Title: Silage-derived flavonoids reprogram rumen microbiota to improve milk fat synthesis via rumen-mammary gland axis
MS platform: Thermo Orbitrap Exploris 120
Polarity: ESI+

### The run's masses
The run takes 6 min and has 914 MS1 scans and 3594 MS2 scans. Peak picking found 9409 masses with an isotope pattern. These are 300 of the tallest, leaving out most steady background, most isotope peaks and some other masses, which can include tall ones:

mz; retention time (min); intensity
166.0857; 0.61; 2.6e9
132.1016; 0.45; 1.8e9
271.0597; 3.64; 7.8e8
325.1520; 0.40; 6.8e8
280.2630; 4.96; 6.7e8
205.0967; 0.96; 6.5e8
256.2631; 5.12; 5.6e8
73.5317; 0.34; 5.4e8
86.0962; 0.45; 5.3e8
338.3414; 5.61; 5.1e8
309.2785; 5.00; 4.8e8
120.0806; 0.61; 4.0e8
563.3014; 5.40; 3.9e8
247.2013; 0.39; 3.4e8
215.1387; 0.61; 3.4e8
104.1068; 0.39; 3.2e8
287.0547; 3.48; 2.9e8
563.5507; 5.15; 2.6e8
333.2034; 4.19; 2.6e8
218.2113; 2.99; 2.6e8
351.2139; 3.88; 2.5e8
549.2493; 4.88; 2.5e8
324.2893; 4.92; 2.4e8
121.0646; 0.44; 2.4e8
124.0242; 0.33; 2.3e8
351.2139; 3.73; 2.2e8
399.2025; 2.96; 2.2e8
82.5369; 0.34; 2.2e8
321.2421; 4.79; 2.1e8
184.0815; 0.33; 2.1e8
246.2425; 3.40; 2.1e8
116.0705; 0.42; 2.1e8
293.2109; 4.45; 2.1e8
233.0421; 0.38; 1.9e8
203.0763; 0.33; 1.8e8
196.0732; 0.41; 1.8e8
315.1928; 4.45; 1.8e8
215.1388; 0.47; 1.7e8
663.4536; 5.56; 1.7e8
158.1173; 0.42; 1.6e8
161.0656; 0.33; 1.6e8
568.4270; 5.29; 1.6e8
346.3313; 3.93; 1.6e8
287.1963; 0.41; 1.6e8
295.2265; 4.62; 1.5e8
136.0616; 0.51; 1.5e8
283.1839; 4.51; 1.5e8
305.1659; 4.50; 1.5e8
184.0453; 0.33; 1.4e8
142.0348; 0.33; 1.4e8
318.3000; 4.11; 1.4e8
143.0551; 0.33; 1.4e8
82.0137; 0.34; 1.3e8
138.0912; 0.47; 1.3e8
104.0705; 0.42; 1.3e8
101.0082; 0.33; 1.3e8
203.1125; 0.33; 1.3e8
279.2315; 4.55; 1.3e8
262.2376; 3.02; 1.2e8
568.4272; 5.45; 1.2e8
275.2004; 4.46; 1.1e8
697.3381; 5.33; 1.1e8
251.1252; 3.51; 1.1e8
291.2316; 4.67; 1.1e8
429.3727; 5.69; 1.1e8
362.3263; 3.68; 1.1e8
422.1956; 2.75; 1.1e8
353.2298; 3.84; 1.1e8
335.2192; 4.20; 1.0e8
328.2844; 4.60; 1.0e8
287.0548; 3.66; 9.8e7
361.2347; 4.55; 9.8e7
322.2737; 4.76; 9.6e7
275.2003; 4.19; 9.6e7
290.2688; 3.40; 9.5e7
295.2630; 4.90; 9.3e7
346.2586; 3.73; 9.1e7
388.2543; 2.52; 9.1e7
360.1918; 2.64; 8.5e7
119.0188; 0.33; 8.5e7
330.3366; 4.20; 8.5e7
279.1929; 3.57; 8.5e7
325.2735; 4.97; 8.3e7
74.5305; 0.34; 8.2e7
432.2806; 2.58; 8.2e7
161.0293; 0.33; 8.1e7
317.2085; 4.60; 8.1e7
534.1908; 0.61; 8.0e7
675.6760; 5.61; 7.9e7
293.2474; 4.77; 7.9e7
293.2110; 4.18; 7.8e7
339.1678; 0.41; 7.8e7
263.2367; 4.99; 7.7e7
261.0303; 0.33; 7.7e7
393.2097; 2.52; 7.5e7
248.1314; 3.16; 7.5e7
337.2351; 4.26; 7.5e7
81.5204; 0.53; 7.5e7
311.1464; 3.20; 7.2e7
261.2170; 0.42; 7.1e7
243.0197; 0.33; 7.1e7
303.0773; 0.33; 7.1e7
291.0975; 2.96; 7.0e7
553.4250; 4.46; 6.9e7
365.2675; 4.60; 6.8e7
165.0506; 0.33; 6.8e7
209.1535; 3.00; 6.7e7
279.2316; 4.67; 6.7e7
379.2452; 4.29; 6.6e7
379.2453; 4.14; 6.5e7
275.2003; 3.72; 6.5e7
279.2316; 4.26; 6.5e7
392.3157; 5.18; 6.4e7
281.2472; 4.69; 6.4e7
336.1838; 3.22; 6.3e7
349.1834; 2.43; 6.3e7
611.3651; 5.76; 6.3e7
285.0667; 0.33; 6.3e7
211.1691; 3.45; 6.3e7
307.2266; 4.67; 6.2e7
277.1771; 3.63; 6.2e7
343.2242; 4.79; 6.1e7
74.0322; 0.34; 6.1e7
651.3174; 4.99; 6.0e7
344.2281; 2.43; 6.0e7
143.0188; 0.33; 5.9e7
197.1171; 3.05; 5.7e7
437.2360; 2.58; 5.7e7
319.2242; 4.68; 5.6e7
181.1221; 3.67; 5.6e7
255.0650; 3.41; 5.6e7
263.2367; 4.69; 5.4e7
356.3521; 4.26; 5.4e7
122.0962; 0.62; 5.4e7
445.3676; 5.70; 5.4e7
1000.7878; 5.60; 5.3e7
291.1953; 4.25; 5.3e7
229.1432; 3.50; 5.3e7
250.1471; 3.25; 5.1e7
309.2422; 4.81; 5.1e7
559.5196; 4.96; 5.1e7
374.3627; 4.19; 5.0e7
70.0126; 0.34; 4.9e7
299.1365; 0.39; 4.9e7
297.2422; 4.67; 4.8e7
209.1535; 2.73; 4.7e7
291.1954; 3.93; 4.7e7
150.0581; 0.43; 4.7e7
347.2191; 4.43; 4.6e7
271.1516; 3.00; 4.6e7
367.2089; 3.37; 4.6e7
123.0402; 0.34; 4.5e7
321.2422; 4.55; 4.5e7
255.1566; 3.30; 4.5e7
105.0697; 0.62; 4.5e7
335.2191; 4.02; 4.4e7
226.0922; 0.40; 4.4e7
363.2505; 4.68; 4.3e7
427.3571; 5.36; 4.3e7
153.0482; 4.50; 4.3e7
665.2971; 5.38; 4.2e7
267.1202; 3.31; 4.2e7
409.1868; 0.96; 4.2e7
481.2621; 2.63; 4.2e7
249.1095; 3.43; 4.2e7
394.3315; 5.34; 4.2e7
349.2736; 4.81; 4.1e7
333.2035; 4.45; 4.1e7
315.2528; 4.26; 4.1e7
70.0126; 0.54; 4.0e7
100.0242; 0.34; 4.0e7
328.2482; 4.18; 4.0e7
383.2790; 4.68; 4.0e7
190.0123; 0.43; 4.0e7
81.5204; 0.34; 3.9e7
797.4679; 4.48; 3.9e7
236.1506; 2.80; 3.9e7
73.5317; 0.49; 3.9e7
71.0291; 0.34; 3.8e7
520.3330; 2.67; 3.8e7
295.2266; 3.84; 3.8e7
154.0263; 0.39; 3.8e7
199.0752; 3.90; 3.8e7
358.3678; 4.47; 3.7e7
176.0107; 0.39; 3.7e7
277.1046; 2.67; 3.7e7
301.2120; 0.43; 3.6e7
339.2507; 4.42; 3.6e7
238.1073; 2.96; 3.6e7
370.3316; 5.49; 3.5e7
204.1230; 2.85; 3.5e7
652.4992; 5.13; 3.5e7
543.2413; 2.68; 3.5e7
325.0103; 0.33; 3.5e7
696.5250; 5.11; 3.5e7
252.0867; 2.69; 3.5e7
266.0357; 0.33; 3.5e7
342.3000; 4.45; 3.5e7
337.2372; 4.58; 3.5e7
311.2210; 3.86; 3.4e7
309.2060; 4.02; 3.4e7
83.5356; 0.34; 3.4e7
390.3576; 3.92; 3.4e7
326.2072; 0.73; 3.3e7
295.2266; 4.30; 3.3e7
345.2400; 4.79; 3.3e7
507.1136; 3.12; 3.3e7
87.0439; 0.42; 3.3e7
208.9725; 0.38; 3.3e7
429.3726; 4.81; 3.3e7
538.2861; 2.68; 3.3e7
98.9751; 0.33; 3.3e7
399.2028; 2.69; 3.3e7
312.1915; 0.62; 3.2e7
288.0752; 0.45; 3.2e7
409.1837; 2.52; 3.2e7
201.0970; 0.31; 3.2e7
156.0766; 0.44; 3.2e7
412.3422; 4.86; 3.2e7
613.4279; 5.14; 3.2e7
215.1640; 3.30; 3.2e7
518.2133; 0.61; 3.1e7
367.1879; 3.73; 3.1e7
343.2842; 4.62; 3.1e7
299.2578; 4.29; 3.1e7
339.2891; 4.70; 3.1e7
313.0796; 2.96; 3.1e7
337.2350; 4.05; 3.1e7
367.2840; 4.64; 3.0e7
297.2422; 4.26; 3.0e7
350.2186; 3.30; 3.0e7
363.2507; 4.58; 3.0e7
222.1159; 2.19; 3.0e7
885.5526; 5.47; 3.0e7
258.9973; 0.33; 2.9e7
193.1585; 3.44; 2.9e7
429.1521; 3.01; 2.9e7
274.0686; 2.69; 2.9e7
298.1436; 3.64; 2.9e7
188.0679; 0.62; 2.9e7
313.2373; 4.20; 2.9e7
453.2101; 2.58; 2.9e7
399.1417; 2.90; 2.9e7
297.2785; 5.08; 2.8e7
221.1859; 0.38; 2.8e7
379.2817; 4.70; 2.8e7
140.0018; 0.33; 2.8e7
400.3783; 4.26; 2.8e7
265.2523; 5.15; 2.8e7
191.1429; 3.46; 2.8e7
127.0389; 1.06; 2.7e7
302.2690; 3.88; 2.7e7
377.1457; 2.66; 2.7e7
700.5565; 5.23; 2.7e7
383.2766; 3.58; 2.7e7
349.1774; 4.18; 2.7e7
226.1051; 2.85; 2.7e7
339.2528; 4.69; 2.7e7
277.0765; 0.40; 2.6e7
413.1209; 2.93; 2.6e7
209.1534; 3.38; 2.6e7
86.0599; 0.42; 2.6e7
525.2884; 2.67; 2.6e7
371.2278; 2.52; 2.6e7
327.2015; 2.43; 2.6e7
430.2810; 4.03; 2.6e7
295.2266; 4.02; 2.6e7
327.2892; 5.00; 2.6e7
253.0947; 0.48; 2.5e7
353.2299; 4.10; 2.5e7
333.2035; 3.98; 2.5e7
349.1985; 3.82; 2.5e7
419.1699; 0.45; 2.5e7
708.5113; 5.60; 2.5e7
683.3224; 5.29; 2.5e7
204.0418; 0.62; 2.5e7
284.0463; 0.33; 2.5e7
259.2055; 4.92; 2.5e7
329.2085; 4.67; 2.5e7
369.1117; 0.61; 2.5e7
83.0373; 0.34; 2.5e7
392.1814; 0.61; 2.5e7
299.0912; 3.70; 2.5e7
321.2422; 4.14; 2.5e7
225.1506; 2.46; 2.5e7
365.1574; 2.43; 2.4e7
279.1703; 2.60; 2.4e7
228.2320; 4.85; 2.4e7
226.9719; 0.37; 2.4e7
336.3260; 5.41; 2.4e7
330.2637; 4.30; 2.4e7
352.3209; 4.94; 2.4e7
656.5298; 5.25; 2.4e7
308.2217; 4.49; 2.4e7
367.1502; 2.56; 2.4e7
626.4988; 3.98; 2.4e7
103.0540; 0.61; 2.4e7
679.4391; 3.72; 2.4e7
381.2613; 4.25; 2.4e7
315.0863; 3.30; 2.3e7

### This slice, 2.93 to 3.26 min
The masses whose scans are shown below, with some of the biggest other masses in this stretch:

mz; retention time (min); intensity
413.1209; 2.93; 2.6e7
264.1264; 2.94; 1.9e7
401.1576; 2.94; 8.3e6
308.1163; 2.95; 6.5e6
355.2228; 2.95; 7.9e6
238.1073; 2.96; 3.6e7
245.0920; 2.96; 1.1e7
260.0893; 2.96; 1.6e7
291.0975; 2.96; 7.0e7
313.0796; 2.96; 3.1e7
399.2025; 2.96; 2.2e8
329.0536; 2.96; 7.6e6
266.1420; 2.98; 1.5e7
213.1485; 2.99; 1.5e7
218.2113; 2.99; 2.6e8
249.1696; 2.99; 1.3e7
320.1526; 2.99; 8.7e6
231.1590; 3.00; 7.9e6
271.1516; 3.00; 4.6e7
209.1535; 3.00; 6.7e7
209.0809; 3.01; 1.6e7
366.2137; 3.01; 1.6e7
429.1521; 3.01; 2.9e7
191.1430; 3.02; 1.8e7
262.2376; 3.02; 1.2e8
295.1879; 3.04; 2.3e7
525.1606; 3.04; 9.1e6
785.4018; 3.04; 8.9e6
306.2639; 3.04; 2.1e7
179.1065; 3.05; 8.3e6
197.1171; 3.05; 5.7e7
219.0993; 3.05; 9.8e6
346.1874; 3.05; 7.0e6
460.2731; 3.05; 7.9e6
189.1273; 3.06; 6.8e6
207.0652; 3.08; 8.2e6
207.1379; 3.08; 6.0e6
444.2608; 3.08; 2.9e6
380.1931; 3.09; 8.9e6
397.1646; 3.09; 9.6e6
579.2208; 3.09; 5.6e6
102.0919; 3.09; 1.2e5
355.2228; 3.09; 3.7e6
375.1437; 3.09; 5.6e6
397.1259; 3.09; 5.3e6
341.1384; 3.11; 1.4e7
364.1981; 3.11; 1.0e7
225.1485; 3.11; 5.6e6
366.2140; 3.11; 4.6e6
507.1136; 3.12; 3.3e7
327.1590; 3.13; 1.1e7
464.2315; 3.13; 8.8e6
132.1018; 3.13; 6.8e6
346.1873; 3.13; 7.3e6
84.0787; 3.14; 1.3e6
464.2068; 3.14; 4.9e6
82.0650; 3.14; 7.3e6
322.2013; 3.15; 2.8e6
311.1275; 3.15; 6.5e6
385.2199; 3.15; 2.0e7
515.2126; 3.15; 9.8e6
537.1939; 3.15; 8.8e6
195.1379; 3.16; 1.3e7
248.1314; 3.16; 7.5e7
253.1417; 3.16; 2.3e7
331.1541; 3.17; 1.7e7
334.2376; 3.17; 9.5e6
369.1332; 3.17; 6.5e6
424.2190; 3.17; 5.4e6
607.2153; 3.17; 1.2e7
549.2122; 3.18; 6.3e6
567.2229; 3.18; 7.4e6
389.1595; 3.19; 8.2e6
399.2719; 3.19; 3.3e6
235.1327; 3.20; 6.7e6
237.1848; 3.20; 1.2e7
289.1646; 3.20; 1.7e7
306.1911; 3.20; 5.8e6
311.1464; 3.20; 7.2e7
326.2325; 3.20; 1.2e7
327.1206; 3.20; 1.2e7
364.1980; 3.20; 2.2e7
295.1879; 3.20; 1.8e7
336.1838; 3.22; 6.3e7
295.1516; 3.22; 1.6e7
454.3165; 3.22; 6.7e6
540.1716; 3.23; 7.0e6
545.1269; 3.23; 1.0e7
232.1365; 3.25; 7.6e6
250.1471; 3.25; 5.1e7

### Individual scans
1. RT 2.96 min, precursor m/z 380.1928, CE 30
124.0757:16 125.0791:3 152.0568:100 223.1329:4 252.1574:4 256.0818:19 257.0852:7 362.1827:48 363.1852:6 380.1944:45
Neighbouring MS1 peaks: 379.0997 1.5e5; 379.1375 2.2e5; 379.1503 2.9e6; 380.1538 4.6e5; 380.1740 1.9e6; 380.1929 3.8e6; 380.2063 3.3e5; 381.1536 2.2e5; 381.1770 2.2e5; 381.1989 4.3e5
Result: Best ion formula, uncertain: C17H26N5O5+.
Peak formulas, by exact mass: 380.1944 = C17H26N5O5+ (precursor); 362.1827 = C17H24N5O4+ loss of H2O; 223.1329 = C13H19O3+; 152.0568 = C5H6N5O+; 124.0757 = C7H10NO+

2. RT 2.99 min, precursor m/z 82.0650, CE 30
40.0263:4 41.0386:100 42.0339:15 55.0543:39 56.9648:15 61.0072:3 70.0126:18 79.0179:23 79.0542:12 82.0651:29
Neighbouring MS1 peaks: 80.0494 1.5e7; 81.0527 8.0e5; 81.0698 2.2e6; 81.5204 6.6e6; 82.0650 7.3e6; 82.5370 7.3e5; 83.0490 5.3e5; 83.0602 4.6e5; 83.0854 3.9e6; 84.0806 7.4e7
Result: Best ion formula, uncertain: C5H8N+. This spectrum alone may not be enough to confirm it. The spectrum may be mixed.
Peak formulas, by exact mass: 82.0651 = C5H8N+ (precursor); 55.0543 = C4H7+ loss of HCN; 42.0339 = C2H4N+ loss of C3H4; 41.0386 = C3H5+ loss of C2H3N

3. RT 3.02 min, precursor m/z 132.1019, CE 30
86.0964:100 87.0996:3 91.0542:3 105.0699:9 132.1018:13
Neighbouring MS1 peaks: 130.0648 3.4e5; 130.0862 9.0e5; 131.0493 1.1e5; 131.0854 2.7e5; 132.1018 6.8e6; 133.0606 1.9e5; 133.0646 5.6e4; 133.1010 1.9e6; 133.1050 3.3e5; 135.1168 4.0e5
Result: [M+H]+ of C6H13NO2; a weak lead is Leucine, CC(C)CC(N)C(=O)O or something close to it.
Peak formulas, by exact mass: 132.1018 = C6H14NO2+ (precursor); 86.0964 = C5H12N+ loss of CH2O2

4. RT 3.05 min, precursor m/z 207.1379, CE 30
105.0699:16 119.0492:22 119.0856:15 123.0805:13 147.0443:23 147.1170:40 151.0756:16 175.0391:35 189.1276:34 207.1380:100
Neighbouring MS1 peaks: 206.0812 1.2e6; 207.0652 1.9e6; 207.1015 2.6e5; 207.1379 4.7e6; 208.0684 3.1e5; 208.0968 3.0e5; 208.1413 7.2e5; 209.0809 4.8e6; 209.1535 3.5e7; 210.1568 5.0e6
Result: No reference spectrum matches. No confident formula. Mass differences fit H2O to 189.1276, C4H8 to 151.0756, C2H4O2 to 147.1170. By mass alone: 151.0756 C9H11O2+, 147.1170 C11H15+, 123.0805 C8H11O+, 119.0856 C9H11+, 105.0699 C8H9+.

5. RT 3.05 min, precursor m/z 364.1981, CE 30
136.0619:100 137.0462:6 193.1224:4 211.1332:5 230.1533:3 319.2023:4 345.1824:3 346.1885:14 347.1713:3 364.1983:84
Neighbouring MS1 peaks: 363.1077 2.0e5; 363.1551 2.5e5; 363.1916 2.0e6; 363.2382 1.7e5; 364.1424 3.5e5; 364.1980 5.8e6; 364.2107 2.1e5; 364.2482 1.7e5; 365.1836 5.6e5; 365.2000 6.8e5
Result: Best ion formula, uncertain: C17H26N5O4+.
Peak formulas, by exact mass: 364.1983 = C17H26N5O4+ (precursor); 346.1885 = C17H24N5O3+ loss of H2O; 211.1332 = C12H19O3+; 137.0462 = C5H5N4O+; 136.0619 = C5H6N5+

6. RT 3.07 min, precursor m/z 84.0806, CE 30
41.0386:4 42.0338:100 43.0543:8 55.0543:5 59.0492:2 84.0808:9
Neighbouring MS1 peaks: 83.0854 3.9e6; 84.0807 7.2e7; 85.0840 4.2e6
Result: Ion formula C5H10N+; adduct and structure open.
Peak formulas, by exact mass: 84.0808 = C5H10N+ (precursor); 55.0543 = C4H7+ loss of CH3N; 43.0543 = C3H7+ loss of C2H3N; 42.0338 = C2H4N+ loss of C3H6

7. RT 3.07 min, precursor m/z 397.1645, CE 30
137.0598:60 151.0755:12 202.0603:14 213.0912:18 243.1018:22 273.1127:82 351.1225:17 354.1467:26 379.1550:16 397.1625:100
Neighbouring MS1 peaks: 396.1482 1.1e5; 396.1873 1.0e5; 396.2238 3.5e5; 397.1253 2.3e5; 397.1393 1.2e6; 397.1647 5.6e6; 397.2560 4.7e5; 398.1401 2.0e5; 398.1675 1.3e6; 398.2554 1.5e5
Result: Ion formula C23H25O6+; adduct and structure open.
Peak formulas, by exact mass: 397.1625 = C23H25O6+ (precursor); 379.1550 = C23H23O5+ loss of H2O; 354.1467 = C21H22O5+•; 351.1225 = C21H19O5+ loss of C2H6O; 273.1127 = C16H17O4+; 243.1018 = C15H15O3+; 213.0912 = C14H13O2+; 151.0755 = C9H11O2+; 137.0598 = C8H9O2+

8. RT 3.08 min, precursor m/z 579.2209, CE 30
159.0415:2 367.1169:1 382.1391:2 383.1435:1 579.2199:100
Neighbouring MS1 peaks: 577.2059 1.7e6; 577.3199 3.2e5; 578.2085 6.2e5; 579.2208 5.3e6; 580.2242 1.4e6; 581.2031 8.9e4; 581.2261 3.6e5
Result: C30H36NaO10+; most likely C30H36O10 as [M+Na]+. No structure assigned. A better scan would help confirm this.
Chance of each structure for C30H36O10 [M+Na]+: COc1cc(CC2COC(c3ccc(OC(CO)C(O)c4ccc(O)c(OC)c4)c(OC)c3)C2CO)ccc1O (14%); COc1cc(C(O)C(CO)Oc2ccc(C3Oc4c(OC)cc(CCCO)cc4C3CO)cc2OC)ccc1O (5%); COc1cc(C(O)C(CO)Oc2ccc(CC3COC(c4ccc(O)c(OC)c4)C3CO)cc2OC)ccc1O (4%); something else (77%)
Peak formulas, by exact mass: 579.2199 = C30H36NaO10+ (precursor); 382.1391 = C20H23NaO6+•; 367.1169 = C21H19O6+; 159.0415 = C8H8NaO2+

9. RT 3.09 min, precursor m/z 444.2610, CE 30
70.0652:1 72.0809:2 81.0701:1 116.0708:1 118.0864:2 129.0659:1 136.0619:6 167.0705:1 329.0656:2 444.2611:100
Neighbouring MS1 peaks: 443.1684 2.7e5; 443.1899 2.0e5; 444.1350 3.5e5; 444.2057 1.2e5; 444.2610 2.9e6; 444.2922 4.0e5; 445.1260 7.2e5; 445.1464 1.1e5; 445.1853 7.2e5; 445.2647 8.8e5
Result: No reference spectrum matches. Tentative formulas, best first: C23H34N5O4+, score 0.09. By mass alone: 167.0705 C9H11O3+, 136.0619 C5H6N5+, 129.0659 C5H9N2O2+, 118.0864 C5H12NO2+, 116.0708 C5H10NO2+, 81.0701 C6H9+, 72.0809 C4H10N+, 70.0652 C4H8N+.

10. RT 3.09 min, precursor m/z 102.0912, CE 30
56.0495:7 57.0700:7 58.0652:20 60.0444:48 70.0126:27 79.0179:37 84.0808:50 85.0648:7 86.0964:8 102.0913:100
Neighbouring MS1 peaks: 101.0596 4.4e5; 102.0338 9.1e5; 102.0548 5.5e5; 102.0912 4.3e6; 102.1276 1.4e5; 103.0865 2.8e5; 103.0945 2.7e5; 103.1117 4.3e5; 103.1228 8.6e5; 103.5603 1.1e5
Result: Ion formula C5H12NO+; adduct and structure open.
Peak formulas, by exact mass: 102.0913 = C5H12NO+ (precursor); 85.0648 = C5H9O+ loss of NH3; 84.0808 = C5H10N+ loss of H2O; 60.0444 = C2H6NO+ loss of C3H6; 58.0652 = C3H8N+ loss of C2H4O; 57.0700 = C4H9+ loss of CH3NO; 56.0495 = C3H6N+ loss of C2H6O

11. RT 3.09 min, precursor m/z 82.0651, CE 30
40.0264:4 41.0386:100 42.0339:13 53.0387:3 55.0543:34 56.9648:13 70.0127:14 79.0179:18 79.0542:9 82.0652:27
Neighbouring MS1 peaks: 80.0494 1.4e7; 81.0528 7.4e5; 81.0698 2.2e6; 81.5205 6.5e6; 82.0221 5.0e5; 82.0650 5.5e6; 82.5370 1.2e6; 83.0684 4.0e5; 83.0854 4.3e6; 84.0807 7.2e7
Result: Best ion formula, uncertain: C5H8N+. This spectrum alone may not be enough to confirm it. The spectrum may be mixed.
Peak formulas, by exact mass: 82.0652 = C5H8N+ (precursor); 55.0543 = C4H7+ loss of HCN; 42.0339 = C2H4N+ loss of C3H4; 41.0386 = C3H5+ loss of C2H3N

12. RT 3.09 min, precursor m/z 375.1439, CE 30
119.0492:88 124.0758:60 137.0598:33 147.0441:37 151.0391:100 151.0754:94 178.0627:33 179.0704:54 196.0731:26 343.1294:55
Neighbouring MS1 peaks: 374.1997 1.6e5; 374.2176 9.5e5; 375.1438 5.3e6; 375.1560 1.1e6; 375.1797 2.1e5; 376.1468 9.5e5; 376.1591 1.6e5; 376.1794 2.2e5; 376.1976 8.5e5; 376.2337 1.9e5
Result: C20H23O7+; most likely C20H22O7 as [M+H]+. No structure assigned.
Peak formulas, by exact mass: 196.0731 = C10H12O4+•; 179.0704 = C10H11O3+; 178.0627 = C10H10O3+•; 151.0754 = C9H11O2+; 151.0391 = C8H7O3+; 147.0441 = C9H7O2+; 137.0598 = C8H9O2+; 119.0492 = C8H7O+

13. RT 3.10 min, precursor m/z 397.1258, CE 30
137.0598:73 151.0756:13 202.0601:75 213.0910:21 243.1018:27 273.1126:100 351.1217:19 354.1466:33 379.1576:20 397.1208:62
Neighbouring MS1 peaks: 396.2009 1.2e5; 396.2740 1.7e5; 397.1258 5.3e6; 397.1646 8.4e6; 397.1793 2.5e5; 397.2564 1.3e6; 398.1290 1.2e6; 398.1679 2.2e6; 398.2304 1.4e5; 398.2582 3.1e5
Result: Appears at about the same time as scan 12, and together they fit one molecule, C20H22O7, as [M+H]+ there and [M+Na]+ here. Without that clue: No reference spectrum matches. Tentative formulas, best first: C20H22NaO7+, score 0.72. If right, neutral C20H22O7, [M+Na]+. If C20H22NaO7+: fragment formulas: 351.1217 C19H20NaO5+, 273.1126 C16H17O4+, 243.1018 C15H15O3+, 213.0910 C14H13O2+, 151.0756 C9H11O2+, 137.0598 C8H9O2+. The spectrum may be mixed.

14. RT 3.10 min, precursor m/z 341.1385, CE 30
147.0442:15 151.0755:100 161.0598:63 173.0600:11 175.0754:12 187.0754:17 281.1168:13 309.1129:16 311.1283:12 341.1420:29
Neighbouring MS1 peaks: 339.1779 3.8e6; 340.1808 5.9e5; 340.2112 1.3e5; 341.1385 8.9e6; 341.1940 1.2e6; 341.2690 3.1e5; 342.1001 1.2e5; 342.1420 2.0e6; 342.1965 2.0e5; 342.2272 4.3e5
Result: Ion formula C20H21O5+; adduct and structure open.
Peak formulas, by exact mass: 341.1420 = C20H21O5+ (precursor); 311.1283 = C19H19O4+ loss of CH2O; 309.1129 = C19H17O4+ loss of CH4O; 281.1168 = C18H17O3+ loss of C2H4O2; 187.0754 = C12H11O2+; 175.0754 = C11H11O2+; 173.0600 = C11H9O2+; 161.0598 = C10H9O2+; 151.0755 = C9H11O2+; 147.0442 = C9H7O2+

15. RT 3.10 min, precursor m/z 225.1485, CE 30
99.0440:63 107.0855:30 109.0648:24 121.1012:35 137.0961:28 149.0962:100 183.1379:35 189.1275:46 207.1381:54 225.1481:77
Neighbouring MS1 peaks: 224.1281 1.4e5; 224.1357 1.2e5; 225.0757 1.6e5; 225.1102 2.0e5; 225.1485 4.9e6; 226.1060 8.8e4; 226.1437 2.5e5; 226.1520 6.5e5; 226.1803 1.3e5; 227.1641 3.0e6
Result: Ion formula C13H21O3+; adduct and structure open.
Peak formulas, by exact mass: 225.1481 = C13H21O3+ (precursor); 207.1381 = C13H19O2+ loss of H2O; 189.1275 = C13H17O+ loss of 2 H2O; 183.1379 = C11H19O2+ loss of C2H2O; 149.0962 = C10H13O+ loss of C3H8O2; 137.0961 = C9H13O+ loss of C4H8O2; 121.1012 = C9H13+; 109.0648 = C7H9O+; 107.0855 = C8H11+; 99.0440 = C5H7O2+

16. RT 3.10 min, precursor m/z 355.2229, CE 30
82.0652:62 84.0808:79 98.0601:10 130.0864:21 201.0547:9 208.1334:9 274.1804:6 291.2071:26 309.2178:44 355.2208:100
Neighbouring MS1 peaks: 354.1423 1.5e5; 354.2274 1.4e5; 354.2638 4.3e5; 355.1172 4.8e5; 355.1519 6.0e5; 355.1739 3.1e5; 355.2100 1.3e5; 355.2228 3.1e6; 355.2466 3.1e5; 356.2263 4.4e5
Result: Level 4: C18H30N2O5 | [M+H]+.
Peak formulas, by exact mass: 355.2208 = C18H31N2O5+ (precursor); 309.2178 = C17H29N2O3+ loss of CH2O2; 291.2071 = C17H27N2O2+ loss of CH2O2 + H2O; 274.1804 = C17H24NO2+; 208.1334 = C12H18NO2+; 130.0864 = C6H12NO2+; 98.0601 = C5H8NO+; 84.0808 = C5H10N+; 82.0652 = C5H8N+

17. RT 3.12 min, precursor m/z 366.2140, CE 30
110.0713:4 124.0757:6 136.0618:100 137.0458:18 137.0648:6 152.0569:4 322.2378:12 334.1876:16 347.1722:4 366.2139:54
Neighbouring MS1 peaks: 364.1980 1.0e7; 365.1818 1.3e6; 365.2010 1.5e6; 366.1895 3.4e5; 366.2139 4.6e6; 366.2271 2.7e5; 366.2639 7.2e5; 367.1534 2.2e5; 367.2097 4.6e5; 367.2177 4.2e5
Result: Best ion formula, uncertain: C17H28N5O4+. A better scan would help confirm this.
Peak formulas, by exact mass: 366.2139 = C17H28N5O4+ (precursor); 334.1876 = C16H24N5O3+ loss of CH4O; 137.0458 = C5H5N4O+; 136.0618 = C5H6N5+; 124.0757 = C7H10NO+; 110.0713 = C5H8N3+

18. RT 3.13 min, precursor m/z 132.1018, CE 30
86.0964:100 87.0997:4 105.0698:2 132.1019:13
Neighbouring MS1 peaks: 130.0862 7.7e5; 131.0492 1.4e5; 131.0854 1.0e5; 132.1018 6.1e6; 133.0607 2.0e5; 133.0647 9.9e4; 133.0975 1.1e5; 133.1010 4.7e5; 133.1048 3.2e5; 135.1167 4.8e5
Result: C6H14NO2+; most likely C6H13NO2 as [M+H]+. No structure assigned.
Chance of each structure for C6H13NO2 [M+H]+: 2-(propylamino)propanoic acid, CCCNC(C)C(=O)O (7%); Leucine, CC(C)CC(N)C(=O)O (7%); something else (86%)
Peak formulas, by exact mass: 132.1019 = C6H14NO2+ (precursor); 86.0964 = C5H12N+ loss of CH2O2

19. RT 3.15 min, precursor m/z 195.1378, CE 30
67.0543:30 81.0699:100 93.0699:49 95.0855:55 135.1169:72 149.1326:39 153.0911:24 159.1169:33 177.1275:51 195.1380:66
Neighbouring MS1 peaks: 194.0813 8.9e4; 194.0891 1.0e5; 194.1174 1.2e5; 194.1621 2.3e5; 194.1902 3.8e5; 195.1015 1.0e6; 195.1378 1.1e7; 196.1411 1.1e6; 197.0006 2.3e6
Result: Ion formula C12H19O2+; adduct and structure open.
Peak formulas, by exact mass: 195.1380 = C12H19O2+ (precursor); 177.1275 = C12H17O+ loss of H2O; 159.1169 = C12H15+ loss of 2 H2O; 153.0911 = C9H13O2+ loss of C3H6; 149.1326 = C11H17+ loss of CH2O2; 135.1169 = C10H15+ loss of C2H4O2; 95.0855 = C7H11+; 93.0699 = C7H9+; 81.0699 = C6H9+; 67.0543 = C5H7+

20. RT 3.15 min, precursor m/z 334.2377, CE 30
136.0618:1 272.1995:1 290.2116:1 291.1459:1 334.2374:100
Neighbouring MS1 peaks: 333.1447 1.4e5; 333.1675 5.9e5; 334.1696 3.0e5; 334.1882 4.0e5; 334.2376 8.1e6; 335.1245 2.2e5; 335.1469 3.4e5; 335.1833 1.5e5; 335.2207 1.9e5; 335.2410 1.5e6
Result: Best ion formula, uncertain: C20H32NO3+. Another ion of the same compound would help confirm this.

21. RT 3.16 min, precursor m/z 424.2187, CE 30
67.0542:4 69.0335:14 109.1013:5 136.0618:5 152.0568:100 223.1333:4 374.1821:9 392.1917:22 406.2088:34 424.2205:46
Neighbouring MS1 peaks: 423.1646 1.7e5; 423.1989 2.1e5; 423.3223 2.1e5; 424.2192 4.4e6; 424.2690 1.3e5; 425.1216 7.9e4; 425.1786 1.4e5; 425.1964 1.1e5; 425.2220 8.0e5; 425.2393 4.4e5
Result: Best ion formula, uncertain: C19H30N5O6+.
Peak formulas, by exact mass: 424.2205 = C19H30N5O6+ (precursor); 406.2088 = C19H28N5O5+ loss of H2O; 392.1917 = C18H26N5O5+ loss of CH4O; 374.1821 = C18H24N5O4+; 223.1333 = C13H19O3+; 152.0568 = C5H6N5O+; 136.0618 = C5H6N5+; 109.1013 = C8H13+; 69.0335 = C4H5O+

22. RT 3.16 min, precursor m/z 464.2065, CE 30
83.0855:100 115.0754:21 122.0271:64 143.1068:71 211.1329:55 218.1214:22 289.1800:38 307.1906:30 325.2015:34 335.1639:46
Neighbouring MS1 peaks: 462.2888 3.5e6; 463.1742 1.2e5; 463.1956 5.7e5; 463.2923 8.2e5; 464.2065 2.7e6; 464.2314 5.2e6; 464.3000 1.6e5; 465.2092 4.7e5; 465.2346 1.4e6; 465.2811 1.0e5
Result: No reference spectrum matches. Tentative formulas, best first: C19H34N3O8S+, score 0.39. Mass differences fit C5H7NO3 to 335.1639. By mass alone: 143.1068 C8H15O2+, 115.0754 C6H11O2+, 83.0855 C6H11+. The spectrum may be mixed.

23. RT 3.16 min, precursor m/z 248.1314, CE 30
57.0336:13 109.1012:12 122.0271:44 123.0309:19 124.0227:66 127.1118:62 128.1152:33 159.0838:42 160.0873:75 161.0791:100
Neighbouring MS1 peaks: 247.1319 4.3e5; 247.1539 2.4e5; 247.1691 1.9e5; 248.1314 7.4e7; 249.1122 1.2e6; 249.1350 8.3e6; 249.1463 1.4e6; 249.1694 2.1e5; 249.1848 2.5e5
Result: Ion formula C11H22NO3S+; adduct and structure open. A better scan would help confirm this.

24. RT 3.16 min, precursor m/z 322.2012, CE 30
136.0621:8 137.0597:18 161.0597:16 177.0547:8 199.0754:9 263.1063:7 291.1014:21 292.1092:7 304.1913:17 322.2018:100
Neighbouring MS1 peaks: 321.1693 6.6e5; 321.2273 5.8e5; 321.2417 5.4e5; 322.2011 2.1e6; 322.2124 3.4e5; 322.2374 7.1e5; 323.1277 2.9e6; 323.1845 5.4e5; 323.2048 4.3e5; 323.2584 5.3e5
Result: Ion formula C18H28NO4+; adduct and structure open.
Peak formulas, by exact mass: 322.2018 = C18H28NO4+ (precursor); 304.1913 = C18H26NO3+ loss of H2O; 177.0547 = C10H9O3+; 161.0597 = C10H9O2+; 137.0597 = C8H9O2+

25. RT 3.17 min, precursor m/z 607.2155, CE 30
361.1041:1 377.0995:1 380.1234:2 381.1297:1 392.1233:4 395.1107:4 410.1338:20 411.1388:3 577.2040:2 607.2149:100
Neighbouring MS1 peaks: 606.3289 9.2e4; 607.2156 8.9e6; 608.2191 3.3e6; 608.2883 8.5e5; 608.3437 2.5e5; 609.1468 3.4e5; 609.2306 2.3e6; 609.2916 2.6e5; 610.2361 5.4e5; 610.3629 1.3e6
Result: C31H36NaO11+; most likely C31H36O11 as [M+Na]+. No structure assigned. Class: 2-arylbenzofuran flavonoids.
Chance of each structure for C31H36O11 [M+Na]+: buddlenol B, COc1cc(C(O)C(CO)Oc2c(OC)cc(C3Oc4c(OC)cc(C=CCO)cc4C3CO)cc2OC)ccc1O (47%); something else (53%)
Peak formulas, by exact mass: 607.2149 = C31H36NaO11+ (precursor); 577.2040 = C30H34NaO10+ loss of CH2O; 410.1338 = C21H23NaO7+•; 395.1107 = C20H20NaO7+; 392.1233 = C21H21NaO6+•; 380.1234 = C20H21NaO6+•; 377.0995 = C20H18NaO6+; 361.1041 = C20H18NaO5+

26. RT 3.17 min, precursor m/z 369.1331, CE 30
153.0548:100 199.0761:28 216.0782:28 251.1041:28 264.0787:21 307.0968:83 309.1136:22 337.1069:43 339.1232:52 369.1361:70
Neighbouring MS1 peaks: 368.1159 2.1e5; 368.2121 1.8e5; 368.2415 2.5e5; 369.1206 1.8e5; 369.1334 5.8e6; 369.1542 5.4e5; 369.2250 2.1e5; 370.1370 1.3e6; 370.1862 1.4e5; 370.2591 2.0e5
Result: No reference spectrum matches. No confident formula. Mass differences fit CH2O to 339.1232, CH4O to 337.1069. By mass alone: 153.0548 C8H9O3+.

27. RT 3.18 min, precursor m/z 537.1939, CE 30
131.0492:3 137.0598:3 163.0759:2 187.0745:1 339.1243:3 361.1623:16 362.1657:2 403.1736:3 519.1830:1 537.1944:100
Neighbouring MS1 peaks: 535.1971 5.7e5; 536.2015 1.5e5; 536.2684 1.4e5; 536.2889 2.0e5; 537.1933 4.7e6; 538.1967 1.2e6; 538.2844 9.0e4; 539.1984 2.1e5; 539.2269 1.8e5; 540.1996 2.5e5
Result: C24H34NaO12+; most likely C24H34O12 as [M+Na]+. No structure assigned.
Peak formulas, by exact mass: 537.1944 = C24H34NaO12+ (precursor); 519.1830 = C24H32NaO11+ loss of H2O; 361.1623 = C18H26NaO6+; 187.0745 = C12H11O2+; 163.0759 = C10H11O2+; 137.0598 = C8H9O2+; 131.0492 = C9H7O+

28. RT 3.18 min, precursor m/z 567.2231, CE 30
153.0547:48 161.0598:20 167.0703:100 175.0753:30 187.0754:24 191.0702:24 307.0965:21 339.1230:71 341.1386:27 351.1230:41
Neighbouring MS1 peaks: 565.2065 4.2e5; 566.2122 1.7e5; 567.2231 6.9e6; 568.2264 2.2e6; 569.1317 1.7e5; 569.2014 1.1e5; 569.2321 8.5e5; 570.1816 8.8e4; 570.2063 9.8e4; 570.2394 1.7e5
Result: Best ion formula, uncertain: C31H35O10+.
Peak formulas, by exact mass: 351.1230 = C21H19O5+; 341.1386 = C20H21O5+; 339.1230 = C20H19O5+; 307.0965 = C19H15O4+; 191.0702 = C11H11O3+; 187.0754 = C12H11O2+; 175.0753 = C11H11O2+; 167.0703 = C9H11O3+; 161.0598 = C10H9O2+; 153.0547 = C8H9O3+

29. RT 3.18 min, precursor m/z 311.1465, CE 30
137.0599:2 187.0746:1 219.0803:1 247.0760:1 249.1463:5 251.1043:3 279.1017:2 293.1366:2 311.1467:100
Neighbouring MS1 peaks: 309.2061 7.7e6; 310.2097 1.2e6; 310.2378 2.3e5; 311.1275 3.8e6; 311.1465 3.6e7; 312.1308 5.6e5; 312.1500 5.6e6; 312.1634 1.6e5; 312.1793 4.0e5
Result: C14H24NaO6+; most likely C14H24O6 as [M+Na]+. No structure assigned.
Chance of each structure for C14H24O6 [M+Na]+: 3,10-dihydroxy-4,9-dimethyldodec-6-enedioic acid, CC(CC=CCC(C)C(O)CC(=O)O)C(O)CC(=O)O (7%); something else (93%)
Peak formulas, by exact mass: 311.1467 = C14H24NaO6+ (precursor); 293.1366 = C14H22NaO5+ loss of H2O; 249.1463 = C13H22NaO3+ loss of CH2O3; 187.0746 = C12H11O2+; 137.0599 = C8H9O2+

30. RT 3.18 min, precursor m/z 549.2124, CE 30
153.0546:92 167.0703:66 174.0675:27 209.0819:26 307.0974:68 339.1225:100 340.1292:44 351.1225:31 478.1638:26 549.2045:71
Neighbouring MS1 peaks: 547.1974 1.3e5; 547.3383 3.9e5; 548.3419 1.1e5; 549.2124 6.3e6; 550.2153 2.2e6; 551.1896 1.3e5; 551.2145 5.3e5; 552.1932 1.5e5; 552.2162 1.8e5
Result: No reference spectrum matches. No confident formula. By mass alone: 153.0546 C8H9O3+.

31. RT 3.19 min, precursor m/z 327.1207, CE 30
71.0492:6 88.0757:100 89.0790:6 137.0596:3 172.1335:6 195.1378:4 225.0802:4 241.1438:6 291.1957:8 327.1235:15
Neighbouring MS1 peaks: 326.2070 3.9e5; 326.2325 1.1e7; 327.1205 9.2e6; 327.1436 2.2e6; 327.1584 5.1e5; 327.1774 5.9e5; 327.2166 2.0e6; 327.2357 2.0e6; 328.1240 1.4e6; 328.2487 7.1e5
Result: Comes out with scan 29, and together they fit one molecule, C14H24O6, as [M+Na]+ there and [M+K]+ here. That would make the ion C14H24KO6+.

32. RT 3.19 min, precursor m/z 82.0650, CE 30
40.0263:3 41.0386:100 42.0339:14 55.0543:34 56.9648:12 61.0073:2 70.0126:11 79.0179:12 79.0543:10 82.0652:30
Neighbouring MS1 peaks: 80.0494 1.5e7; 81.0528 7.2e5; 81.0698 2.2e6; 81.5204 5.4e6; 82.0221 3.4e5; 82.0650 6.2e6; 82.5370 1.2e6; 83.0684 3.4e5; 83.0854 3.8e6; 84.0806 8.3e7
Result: Ion formula C5H8N+; adduct and structure open.
Peak formulas, by exact mass: 82.0652 = C5H8N+ (precursor); 55.0543 = C4H7+ loss of HCN; 42.0339 = C2H4N+ loss of C3H4; 41.0386 = C3H5+ loss of C2H3N

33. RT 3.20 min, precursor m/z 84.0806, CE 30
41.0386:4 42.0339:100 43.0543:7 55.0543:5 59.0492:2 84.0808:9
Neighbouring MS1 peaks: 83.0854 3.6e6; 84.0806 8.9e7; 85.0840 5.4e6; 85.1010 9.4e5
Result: Ion formula C5H10N+; adduct and structure open.
Peak formulas, by exact mass: 84.0808 = C5H10N+ (precursor); 55.0543 = C4H7+ loss of CH3N; 43.0543 = C3H7+ loss of C2H3N; 42.0339 = C2H4N+ loss of C3H6

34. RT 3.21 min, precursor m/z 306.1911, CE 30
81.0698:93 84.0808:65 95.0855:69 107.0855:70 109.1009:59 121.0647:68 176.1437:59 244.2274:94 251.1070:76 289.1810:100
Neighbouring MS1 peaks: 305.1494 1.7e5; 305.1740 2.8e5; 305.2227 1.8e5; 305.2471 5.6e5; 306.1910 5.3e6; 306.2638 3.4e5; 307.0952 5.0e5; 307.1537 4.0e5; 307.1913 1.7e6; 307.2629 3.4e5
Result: Elutes with scan 29, and the two masses fit one molecule, C14H24O6, as [M+Na]+ there and [M+NH4]+ here. That would make the ion C14H28NO6+.
Peak formulas, by exact mass: 176.1437 = C12H18N+; 121.0647 = C8H9O+; 109.1009 = C8H13+; 107.0855 = C8H11+; 95.0855 = C7H11+; 81.0698 = C6H9+

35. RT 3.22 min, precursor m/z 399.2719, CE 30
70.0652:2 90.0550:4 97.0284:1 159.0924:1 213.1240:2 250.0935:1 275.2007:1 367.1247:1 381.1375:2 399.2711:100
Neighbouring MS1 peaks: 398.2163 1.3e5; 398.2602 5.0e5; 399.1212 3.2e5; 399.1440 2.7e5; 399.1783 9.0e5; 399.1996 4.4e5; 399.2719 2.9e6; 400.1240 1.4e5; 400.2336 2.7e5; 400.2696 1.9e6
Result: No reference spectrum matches. No confident formula. By mass alone: 97.0284 C5H5O2+, 90.0550 C3H8NO2+, 70.0652 C4H8N+.

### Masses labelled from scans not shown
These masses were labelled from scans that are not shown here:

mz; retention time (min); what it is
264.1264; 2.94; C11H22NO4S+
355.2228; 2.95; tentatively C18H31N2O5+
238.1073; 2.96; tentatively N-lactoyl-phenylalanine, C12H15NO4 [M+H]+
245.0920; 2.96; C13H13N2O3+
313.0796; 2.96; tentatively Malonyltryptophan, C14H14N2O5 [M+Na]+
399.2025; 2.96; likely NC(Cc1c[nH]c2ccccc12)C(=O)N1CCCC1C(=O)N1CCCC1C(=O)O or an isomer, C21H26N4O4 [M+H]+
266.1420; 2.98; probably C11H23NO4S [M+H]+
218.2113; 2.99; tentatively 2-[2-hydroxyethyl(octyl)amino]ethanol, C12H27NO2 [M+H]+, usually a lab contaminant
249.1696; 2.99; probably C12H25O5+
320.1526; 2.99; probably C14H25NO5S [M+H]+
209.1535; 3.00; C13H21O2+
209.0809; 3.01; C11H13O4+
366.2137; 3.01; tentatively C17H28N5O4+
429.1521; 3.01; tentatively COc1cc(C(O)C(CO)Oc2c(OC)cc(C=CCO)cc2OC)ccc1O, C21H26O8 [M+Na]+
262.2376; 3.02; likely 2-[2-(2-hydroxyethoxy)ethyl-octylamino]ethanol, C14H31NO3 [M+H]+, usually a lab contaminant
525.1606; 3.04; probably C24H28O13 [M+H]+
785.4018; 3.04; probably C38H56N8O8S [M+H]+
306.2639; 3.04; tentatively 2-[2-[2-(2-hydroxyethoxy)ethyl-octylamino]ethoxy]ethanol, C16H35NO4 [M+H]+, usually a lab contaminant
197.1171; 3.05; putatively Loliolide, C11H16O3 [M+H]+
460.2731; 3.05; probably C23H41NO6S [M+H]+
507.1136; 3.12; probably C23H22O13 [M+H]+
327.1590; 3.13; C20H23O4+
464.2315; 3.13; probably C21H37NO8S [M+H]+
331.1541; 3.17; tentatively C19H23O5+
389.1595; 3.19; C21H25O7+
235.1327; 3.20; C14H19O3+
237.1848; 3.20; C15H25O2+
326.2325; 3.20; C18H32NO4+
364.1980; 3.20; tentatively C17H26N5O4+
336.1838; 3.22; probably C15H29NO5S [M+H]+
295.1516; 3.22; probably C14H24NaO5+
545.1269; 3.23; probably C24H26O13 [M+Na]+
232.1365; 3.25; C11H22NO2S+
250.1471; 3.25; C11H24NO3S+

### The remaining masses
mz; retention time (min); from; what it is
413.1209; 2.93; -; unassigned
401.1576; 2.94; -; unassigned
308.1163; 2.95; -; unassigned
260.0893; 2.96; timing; probably [M+Na]+ of the molecule that gives 238.1073 (tentatively N-lactoyl-phenylalanine)
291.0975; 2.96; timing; probably [M+H]+ of the molecule that gives 313.0796 (tentatively Malonyltryptophan)
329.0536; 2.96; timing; probably [M+K]+ of the molecule that gives 313.0796 (tentatively Malonyltryptophan)
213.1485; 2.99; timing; probably [M+H-2H2O]+ of the molecule that gives 249.1696 (C12H24O5)
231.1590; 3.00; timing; probably [M+H-H2O]+ of the molecule that gives 249.1696 (C12H24O5)
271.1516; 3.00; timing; probably [M+Na]+ of the molecule that gives 249.1696 (C12H24O5)
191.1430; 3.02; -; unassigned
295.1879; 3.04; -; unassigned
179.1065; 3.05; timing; probably [M+H-H2O]+ of the molecule that gives 197.1171 (putatively Loliolide)
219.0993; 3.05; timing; probably [M+Na]+ of the molecule that gives 197.1171 (putatively Loliolide)
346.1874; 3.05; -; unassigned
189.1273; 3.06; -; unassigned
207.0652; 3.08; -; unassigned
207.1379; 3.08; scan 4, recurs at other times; unassigned (perhaps background, or a peak's tail)
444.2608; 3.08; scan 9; unassigned
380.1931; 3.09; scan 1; tentatively C17H26N5O5+
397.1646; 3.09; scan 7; C23H25O6+
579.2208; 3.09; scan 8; probably C30H36O10 [M+Na]+
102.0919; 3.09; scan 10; C5H12NO+
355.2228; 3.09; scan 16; probably C18H30N2O5 [M+H]+
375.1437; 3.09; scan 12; probably C20H22O7 [M+H]+
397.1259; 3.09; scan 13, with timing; probably [M+Na]+ of the molecule that gives 375.1437 (C20H22O7)
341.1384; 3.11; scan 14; C20H21O5+
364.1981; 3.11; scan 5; tentatively C17H26N5O4+
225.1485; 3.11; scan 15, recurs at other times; C13H21O3+ (perhaps background, or a peak's tail)
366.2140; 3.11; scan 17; tentatively C17H28N5O4+
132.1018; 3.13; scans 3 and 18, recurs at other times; tentatively Leucine or an isomer, C6H13NO2 [M+H]+ (perhaps background, or a peak's tail)
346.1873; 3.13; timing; probably an in-source fragment of the molecule that gives 364.1981 (tentatively C17H26N5O4+)
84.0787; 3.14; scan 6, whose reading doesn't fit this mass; unassigned
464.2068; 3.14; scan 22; unassigned
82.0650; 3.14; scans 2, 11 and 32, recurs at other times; tentatively C5H8N+ (the spectrum may be mixed) (perhaps background, or a peak's tail)
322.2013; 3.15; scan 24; C18H28NO4+
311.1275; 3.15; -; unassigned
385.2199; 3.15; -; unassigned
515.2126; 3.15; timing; probably [M+H]+ of the molecule that gives 537.1939 (C24H34O12)
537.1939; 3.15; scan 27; probably C24H34O12 [M+Na]+
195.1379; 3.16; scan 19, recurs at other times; C12H19O2+ (perhaps background, or a peak's tail)
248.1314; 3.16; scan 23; probably C11H22NO3S+
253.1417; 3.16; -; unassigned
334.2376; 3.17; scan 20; tentatively C20H32NO3+
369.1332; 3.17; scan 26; unassigned
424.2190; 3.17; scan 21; tentatively C19H30N5O6+
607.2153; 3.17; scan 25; probably C31H36O11 [M+Na]+
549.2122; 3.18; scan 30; unassigned
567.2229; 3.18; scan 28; tentatively C31H35O10+
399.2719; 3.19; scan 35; unassigned
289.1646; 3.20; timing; probably [M+H]+ of the molecule that gives 311.1464 (C14H24O6)
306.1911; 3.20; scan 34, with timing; probably [M+NH4]+ of the molecule that gives 311.1464 (C14H24O6)
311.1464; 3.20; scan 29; probably C14H24O6 [M+Na]+
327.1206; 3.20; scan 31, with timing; probably [M+K]+ of the molecule that gives 311.1464 (C14H24O6)
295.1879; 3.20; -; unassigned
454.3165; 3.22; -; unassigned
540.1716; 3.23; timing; probably [M+NH4]+ of the molecule that gives 545.1269 (C24H26O13)

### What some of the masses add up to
- At 2.96 min, 2 masses probably come from one molecule, tentatively N-lactoyl-phenylalanine (C12H15NO4): 238.1073 [M+H]+ and 260.0893 [M+Na]+.
- At 2.96 min, 3 masses probably come from one molecule, tentatively Malonyltryptophan (C14H14N2O5): 313.0796 [M+Na]+, 291.0975 [M+H]+ and 329.0536 [M+K]+.
- At 2.99 min, 4 masses probably come from one molecule, C12H24O5: 249.1696 [M+H]+, 271.1516 [M+Na]+, 231.1590 [M+H-H2O]+ and 213.1485 [M+H-2H2O]+.
- At 3.05 min, 3 masses probably come from one molecule, putatively Loliolide (C11H16O3): 197.1171 [M+H]+, 219.0993 [M+Na]+ and 179.1065 [M+H-H2O]+.
- At 3.09 min, 2 masses probably come from one molecule, C20H22O7: 375.1437 [M+H]+ and 397.1259 [M+Na]+.
- At 3.15 min, 2 masses probably come from one molecule, C24H34O12: 537.1939 [M+Na]+ and 515.2126 [M+H]+.
- At 3.20 min, 4 masses probably come from one molecule, C14H24O6: 311.1464 [M+Na]+, 289.1646 [M+H]+, 306.1911 [M+NH4]+ and 327.1206 [M+K]+.
- At 3.23 min, 2 masses probably come from one molecule, C24H26O13: 545.1269 [M+Na]+ and 540.1716 [M+NH4]+.